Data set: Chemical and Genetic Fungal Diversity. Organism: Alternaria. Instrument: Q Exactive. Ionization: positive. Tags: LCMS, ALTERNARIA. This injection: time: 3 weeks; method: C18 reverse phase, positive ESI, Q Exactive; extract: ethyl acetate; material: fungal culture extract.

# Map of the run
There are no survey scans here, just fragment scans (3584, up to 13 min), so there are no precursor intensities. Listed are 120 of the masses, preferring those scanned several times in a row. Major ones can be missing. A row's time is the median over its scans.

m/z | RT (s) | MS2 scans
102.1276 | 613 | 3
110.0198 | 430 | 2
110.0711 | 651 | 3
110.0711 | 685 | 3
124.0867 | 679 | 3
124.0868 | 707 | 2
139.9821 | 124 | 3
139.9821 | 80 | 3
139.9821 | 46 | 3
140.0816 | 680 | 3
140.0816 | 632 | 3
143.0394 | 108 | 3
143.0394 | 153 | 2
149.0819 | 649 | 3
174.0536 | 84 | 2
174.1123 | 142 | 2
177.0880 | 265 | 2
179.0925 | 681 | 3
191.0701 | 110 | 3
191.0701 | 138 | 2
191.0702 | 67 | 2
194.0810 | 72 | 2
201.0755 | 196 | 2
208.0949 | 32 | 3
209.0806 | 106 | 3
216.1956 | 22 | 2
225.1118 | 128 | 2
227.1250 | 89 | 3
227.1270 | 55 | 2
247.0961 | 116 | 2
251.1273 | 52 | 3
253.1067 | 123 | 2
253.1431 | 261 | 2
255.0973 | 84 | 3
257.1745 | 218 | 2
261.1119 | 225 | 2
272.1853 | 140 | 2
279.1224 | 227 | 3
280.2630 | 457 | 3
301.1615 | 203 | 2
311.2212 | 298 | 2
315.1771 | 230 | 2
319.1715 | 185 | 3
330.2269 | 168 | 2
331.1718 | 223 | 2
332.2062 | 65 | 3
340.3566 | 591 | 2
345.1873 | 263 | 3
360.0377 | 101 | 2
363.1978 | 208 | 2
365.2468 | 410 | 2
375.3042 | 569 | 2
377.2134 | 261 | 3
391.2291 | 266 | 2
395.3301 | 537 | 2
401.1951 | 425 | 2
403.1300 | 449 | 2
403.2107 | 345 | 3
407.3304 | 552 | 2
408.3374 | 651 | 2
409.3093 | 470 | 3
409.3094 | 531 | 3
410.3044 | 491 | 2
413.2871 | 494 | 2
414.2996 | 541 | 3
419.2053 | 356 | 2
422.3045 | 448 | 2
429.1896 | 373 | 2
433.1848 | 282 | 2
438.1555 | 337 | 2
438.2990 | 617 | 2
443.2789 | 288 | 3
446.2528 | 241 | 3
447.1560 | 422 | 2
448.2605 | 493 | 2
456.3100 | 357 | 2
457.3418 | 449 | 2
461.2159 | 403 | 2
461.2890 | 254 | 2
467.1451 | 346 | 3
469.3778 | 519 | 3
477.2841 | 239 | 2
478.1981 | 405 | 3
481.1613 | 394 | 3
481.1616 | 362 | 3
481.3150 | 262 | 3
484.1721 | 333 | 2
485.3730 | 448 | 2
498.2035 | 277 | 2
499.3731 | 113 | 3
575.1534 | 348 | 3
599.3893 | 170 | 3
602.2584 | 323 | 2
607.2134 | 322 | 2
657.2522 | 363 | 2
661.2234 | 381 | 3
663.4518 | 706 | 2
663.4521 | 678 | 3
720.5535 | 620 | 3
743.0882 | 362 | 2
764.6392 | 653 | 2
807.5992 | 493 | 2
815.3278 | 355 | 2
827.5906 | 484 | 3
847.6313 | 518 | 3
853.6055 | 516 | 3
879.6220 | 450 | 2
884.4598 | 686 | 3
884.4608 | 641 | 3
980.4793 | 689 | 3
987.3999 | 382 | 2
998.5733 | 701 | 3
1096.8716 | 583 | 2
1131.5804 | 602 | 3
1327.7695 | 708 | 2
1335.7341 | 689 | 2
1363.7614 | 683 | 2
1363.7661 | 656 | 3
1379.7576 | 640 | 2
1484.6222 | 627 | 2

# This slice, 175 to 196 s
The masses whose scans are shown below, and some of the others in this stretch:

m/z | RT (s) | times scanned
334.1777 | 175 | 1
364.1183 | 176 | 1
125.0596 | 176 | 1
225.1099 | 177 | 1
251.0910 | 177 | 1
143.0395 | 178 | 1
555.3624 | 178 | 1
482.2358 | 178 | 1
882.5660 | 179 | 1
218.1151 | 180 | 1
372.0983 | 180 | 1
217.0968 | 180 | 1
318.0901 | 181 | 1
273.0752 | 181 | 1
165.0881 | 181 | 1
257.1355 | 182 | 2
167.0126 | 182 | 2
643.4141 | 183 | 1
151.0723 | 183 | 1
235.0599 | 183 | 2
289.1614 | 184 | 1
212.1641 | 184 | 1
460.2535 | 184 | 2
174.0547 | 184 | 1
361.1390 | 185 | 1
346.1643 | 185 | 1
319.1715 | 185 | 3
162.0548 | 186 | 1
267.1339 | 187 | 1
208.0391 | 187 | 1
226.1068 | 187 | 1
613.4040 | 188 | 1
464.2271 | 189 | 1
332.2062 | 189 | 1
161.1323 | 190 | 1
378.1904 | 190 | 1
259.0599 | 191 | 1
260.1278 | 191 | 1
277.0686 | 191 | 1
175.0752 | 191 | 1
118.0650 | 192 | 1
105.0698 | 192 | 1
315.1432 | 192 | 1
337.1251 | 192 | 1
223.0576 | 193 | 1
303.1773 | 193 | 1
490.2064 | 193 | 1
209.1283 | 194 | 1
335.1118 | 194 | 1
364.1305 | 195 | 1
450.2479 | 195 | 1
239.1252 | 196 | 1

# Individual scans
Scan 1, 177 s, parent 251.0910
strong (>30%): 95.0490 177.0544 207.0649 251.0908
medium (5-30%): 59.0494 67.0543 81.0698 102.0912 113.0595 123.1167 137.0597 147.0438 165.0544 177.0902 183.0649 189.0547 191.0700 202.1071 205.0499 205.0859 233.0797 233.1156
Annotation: Fragment formulas: 207.0649 C11H11O4+, 191.0700 C11H11O3+, 177.0544 C10H9O3+, 95.0490 C6H7O+. Ion formula C13H15O5+; adduct and structure open. Estimated probability 1.00.

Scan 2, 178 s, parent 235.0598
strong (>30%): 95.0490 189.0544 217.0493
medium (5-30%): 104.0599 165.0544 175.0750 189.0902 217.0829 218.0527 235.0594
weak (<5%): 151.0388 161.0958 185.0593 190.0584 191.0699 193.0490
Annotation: Fragment formulas: 217.0493 C12H9O4+, 189.0544 C11H9O3+, 165.0544 C9H9O3+, 95.0490 C6H7O+. Likely formula C12H10O5 ([M+H]+, ion C12H11O5+). Estimated probability 0.92.
Candidates for C12H10O5 [M+H]+, with the chance of each: Cc1cc(=O)c2c(CC(=O)O)cc(O)cc2o1 (12%); Anhydrobrazilic Acid, COc1ccc2c(=O)c(CC(=O)O)coc2c1 (8%); 6-acetyl-5,7-dihydroxy-2-methylchromen-4-one, CC(=O)c1c(O)cc2oc(C)cc(=O)c2c1O (4%); other (76%)

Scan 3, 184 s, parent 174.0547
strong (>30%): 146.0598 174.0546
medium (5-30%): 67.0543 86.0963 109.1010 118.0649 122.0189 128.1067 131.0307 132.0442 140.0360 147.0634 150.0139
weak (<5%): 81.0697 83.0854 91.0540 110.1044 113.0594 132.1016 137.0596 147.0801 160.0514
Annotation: Tentative composition C10H8NO2+. The call may need more than this one scan. Estimated probability 0.71.
Candidates for C10H9NO3 [M+H-H2O]+, with the chance of each: (2-oxo-2,3-dihydro-1H-indol-3-yl)acetic acid, O=C(O)CC1C(O)=Nc2ccccc21 (31%); other (69%)

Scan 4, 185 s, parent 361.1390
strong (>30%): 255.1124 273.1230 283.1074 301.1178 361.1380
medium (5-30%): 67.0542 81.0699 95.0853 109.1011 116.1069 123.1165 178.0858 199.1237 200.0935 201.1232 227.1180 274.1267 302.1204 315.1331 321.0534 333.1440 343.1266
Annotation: Assigned ions: 301.1178 C16H17N2O4+, 273.1230 C15H17N2O3+. Likely formula C18H20N2O6 ([M+H]+, ion C18H21N2O6+). Estimated probability 0.94.
Candidates for C18H20N2O6 [M+H]+, with the chance of each: CC1=C(CCC(=O)O)C(=Cc2[nH]c(C=O)c(C)c2CCC(=O)O)NC1=O (in silico) (9%); Cc1c(-c2[nH]c(C=O)c(CCC(=O)O)c2C)[nH]c(C=O)c1CCC(=O)O (in silico) (3%); Cc1c(C=O)[nH]c(-c2[nH]c(C=O)c(C)c2CCC(=O)O)c1CCC(=O)O (in silico) (3%); other (85%)

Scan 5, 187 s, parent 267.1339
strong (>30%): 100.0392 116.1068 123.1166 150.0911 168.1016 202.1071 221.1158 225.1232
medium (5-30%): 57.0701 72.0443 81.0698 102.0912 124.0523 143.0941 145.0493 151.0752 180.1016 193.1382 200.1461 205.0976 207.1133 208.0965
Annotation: Fragments: 150.0911 C9H12NO+, 123.1166 C9H15+, 100.0392 C4H6NO2+. Likely formula C13H18N2O4 ([M+H]+, ion C13H19N2O4+). Estimated probability 0.76.

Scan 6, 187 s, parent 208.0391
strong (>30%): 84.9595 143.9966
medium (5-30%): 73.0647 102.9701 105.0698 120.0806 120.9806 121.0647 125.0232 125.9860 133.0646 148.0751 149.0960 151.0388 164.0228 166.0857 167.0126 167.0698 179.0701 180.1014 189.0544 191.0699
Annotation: By mass alone: 73.0647 C4H9O+.

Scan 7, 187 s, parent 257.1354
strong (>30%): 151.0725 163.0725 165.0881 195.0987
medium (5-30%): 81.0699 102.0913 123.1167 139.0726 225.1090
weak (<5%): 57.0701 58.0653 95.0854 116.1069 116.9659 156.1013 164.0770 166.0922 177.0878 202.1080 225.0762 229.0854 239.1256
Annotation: Peaks explained: 225.1090 C8H13N6O2+, 195.0987 C7H11N6O+, 165.0881 C6H9N6+, 163.0725 C6H7N6+. Tentative composition C9H17N6O3+. Estimated probability 0.64.
Candidates for C9H16N6O3 [M+H]+, with the chance of each: COCNc1nc(NCC=O)nc(NCOC)n1 (11%); N-[4,6-bis(methoxymethylamino)-1,3,5-triazin-2-yl]acetamide, COCNc1nc(NCOC)nc(NC(C)=O)n1 (5%); other (84%)

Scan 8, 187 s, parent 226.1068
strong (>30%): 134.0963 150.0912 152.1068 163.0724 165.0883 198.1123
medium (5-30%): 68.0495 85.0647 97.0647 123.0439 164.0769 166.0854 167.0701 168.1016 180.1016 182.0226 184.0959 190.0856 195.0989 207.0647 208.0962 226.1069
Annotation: Fragment formulas: 198.1123 C10H16NO3+, 180.1016 C10H14NO2+, 152.1068 C9H14NO+, 150.0912 C9H12NO+, 134.0963 C9H12N+, 97.0647 C6H9O+. Likely formula C11H15NO4 ([M+H]+, ion C11H16NO4+). Estimated probability 0.84.

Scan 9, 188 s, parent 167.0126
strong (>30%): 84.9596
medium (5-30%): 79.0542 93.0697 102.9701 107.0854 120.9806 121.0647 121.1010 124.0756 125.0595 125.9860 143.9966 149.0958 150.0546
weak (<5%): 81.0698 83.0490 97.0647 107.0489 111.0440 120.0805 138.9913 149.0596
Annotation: Likely inorganic or metal-containing ion. Estimated probability 0.80.

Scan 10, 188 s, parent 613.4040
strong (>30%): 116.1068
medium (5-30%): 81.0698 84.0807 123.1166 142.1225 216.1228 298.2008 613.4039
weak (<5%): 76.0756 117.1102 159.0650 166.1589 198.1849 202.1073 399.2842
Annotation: Tentative composition C32H57N2O9+. Estimated probability 0.78.

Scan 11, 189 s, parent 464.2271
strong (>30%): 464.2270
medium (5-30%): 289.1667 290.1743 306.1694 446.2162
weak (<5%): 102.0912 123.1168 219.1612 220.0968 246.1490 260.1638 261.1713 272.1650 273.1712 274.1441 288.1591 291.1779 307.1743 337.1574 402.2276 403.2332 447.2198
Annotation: Likely formula C24H33NO8 ([M+H]+, ion C24H34NO8+). Estimated probability 0.78.

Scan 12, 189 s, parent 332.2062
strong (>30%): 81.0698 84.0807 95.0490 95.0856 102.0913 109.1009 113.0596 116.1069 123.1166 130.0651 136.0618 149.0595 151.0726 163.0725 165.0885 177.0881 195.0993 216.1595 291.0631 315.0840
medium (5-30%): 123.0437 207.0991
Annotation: Tentative composition C16H30NO6+. A better scan would help confirm this. Estimated probability 0.79.

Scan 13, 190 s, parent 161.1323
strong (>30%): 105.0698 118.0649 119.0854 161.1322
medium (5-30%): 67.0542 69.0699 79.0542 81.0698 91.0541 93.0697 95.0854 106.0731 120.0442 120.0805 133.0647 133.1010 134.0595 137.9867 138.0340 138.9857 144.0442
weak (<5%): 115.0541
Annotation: Assigned product ions: 119.0854 C9H11+, 105.0698 C8H9+. Ion formula C12H17+; adduct and structure open. Estimated probability 0.98.

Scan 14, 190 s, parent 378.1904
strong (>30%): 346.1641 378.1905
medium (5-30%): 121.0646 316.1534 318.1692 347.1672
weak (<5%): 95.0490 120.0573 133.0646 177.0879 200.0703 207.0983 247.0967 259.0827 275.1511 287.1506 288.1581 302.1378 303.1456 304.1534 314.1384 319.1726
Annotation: Assigned product ions: 346.1641 C19H24NO5+, 318.1692 C18H24NO4+, 316.1534 C18H22NO4+, 121.0646 C8H9O+. Likely formula C20H27NO6 ([M+H]+, ion C20H28NO6+). Estimated probability 0.85.

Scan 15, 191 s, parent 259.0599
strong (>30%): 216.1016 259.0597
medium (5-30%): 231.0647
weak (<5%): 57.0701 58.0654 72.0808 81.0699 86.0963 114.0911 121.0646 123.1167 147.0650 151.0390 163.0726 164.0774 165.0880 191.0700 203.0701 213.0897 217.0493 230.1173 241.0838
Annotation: Assigned product ions: 231.0647 C13H11O4+, 203.0701 C12H11O3+. Tentative composition C14H11O5+.

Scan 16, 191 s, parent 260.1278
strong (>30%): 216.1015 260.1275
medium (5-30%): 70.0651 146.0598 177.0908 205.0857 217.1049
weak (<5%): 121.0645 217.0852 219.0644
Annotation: Fragments: 216.1015 C13H14NO2+, 177.0908 C11H13O2+, 146.0598 C9H8NO+, 70.0651 C4H8N+. Ion formula C15H18NO3+; adduct and structure open. Estimated probability 0.92.

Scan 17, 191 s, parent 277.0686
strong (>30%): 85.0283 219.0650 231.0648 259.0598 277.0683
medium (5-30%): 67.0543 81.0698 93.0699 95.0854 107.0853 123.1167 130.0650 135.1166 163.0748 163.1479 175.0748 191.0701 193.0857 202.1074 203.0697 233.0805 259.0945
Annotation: Tentative composition C12H14NaO6+. This ion alone may not settle the call. Estimated probability 0.85.

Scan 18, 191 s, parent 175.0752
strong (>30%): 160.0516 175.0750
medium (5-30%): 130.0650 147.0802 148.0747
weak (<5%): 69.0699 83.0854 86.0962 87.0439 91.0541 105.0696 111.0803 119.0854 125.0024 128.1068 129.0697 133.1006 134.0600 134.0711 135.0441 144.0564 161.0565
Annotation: Neutral losses: CO to 147.0802. By mass alone: 134.0711 C7H8N3+, 130.0650 C9H8N+, 119.0854 C9H11+, 91.0541 C7H7+, 86.0962 C5H12N+.

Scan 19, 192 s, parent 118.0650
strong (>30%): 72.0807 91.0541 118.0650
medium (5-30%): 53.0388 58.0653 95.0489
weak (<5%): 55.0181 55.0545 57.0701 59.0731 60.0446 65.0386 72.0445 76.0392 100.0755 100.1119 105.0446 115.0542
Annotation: Fragment formulas: 91.0541 C7H7+, 53.0388 C4H5+. Tentative composition C8H8N+. Estimated probability 0.75. Class: Benzene and substituted derivatives.

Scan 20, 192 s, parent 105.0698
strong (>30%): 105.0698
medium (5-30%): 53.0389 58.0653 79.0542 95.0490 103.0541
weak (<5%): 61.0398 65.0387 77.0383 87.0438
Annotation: Ion formula C8H9+; adduct and structure open.

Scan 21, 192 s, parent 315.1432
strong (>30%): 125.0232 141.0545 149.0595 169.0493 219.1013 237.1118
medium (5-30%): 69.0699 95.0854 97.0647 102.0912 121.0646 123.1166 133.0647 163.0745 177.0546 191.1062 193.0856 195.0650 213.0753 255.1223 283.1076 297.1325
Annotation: Peaks explained: 237.1118 C13H17O4+, 169.0493 C8H9O4+. Likely formula C15H22O7 ([M+H]+, ion C15H23O7+). Estimated probability 0.94.

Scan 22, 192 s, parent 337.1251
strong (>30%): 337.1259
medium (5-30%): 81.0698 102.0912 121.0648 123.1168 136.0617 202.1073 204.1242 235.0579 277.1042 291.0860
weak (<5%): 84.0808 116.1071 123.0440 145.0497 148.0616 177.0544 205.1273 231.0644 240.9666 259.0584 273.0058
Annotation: Appears at about the same time as scan 21, and the two masses fit one molecule, C15H22O7, as [M+H]+ there and [M+Na]+ here. Going by this scan only: Ranked ion formulas (unconfirmed): C13H17N6O5+ 0.20. Neutral losses: C2H4O2 to 277.1042. By mass alone: 136.0617 C5H6N5+, 123.1168 C9H15+, 121.0648 C8H9O+, 102.0912 C5H12NO+, 81.0698 C6H9+.

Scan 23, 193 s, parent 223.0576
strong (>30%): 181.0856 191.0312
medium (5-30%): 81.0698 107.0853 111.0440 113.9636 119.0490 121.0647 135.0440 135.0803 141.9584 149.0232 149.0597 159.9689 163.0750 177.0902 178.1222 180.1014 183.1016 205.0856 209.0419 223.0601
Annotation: Peaks explained: 209.0419 C8H10NaO5+, 191.0312 C8H8NaO4+, 149.0597 C9H9O2+, 149.0232 C8H5O3+, 135.0440 C8H7O2+, 111.0440 C6H7O2+. Likely formula C9H12O5 ([M+Na]+, ion C9H12NaO5+). Estimated probability 0.79.

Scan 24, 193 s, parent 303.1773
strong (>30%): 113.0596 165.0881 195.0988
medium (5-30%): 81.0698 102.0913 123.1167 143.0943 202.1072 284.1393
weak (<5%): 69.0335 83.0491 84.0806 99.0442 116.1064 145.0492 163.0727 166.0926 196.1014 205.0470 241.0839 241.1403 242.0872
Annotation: Assigned ions: 165.0881 C6H9N6+, 163.0727 C6H7N6+, 145.0492 C6H9O4+, 113.0596 C6H9O2+, 102.0913 C5H12NO+, 81.0698 C6H9+. Ion formula C11H23N6O4+; adduct and structure open. Estimated probability 0.90.

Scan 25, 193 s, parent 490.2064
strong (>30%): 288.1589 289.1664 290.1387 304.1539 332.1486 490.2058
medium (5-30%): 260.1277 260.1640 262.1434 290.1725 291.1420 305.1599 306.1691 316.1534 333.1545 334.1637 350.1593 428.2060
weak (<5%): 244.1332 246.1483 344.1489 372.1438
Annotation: Fragments: 350.1593 C18H24NO6+, 332.1486 C18H22NO5+, 304.1539 C17H22NO4+, 290.1387 C16H20NO4+, 288.1589 C17H22NO3+, 260.1277 C15H18NO3+. Precursor ion composition C25H32NO9+; no structure assigned.

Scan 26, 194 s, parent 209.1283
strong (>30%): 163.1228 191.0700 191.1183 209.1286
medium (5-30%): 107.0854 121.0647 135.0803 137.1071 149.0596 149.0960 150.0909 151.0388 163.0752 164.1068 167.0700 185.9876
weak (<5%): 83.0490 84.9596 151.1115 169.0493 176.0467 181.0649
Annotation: Peaks explained: 191.1183 C11H15N2O+, 163.1228 C10H15N2+, 121.0647 C8H9O+. Ion formula C11H17N2O2+; adduct and structure open. Estimated probability 0.98.

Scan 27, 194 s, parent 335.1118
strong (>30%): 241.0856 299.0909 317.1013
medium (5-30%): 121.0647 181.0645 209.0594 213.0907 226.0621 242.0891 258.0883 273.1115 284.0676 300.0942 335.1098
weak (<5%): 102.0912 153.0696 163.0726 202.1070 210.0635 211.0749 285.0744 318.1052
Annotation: Fragments: 299.0909 C17H15O5+, 241.0856 C15H13O3+. Likely formula C17H18O7 ([M+H]+, ion C17H19O7+). Estimated probability 0.96.

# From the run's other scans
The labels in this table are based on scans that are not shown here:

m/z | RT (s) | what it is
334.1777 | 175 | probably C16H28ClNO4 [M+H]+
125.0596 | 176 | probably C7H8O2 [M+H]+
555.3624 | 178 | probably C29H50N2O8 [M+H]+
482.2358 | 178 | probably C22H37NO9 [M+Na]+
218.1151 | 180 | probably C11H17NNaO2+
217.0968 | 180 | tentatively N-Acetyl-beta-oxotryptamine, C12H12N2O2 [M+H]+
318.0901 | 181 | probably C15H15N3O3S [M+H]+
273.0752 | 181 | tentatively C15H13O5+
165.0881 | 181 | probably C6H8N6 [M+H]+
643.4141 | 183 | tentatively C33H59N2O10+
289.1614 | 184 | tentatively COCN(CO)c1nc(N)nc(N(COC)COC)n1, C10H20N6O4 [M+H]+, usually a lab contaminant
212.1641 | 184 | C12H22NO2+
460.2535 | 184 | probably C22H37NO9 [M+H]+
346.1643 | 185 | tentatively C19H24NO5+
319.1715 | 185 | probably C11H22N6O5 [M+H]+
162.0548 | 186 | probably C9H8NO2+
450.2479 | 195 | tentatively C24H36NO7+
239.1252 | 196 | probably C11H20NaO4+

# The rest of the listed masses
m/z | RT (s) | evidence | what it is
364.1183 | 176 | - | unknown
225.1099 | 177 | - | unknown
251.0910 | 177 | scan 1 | C13H15O5+
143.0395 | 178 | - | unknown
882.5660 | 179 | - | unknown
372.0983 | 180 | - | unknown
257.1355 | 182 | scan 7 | tentatively C9H17N6O3+
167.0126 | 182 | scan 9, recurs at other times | probably an inorganic or metal-containing ion (perhaps background, or a peak's tail)
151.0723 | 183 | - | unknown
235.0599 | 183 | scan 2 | probably C12H10O5 [M+H]+
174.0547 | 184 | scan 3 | tentatively C10H8NO2+
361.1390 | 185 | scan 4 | probably C18H20N2O6 [M+H]+
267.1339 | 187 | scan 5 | probably C13H18N2O4 [M+H]+
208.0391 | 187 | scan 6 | unknown
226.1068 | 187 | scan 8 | probably C11H15NO4 [M+H]+
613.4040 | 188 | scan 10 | tentatively C32H57N2O9+
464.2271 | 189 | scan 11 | probably C24H33NO8 [M+H]+
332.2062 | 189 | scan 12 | tentatively C16H30NO6+
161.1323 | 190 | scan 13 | C12H17+
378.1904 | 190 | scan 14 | probably C20H27NO6 [M+H]+
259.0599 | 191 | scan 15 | tentatively C14H11O5+
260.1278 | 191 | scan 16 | C15H18NO3+
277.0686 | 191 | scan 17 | tentatively C12H14NaO6+
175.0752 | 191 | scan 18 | unknown
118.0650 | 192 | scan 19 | tentatively C8H8N+
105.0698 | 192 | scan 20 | probably C8H9+
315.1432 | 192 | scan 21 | probably C15H22O7 [M+H]+
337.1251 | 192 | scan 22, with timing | probably [M+Na]+ of the molecule that gives 315.1432 (C15H22O7)
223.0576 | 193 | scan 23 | probably C9H12O5 [M+Na]+
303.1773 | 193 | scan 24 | C11H23N6O4+
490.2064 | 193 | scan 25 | C25H32NO9+
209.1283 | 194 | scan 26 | C11H17N2O2+
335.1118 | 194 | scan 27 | probably C17H18O7 [M+H]+
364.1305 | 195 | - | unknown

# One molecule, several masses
- At 192 s, 2 masses probably come from one molecule, C15H22O7: 315.1432 [M+H]+ and 337.1251 [M+Na]+.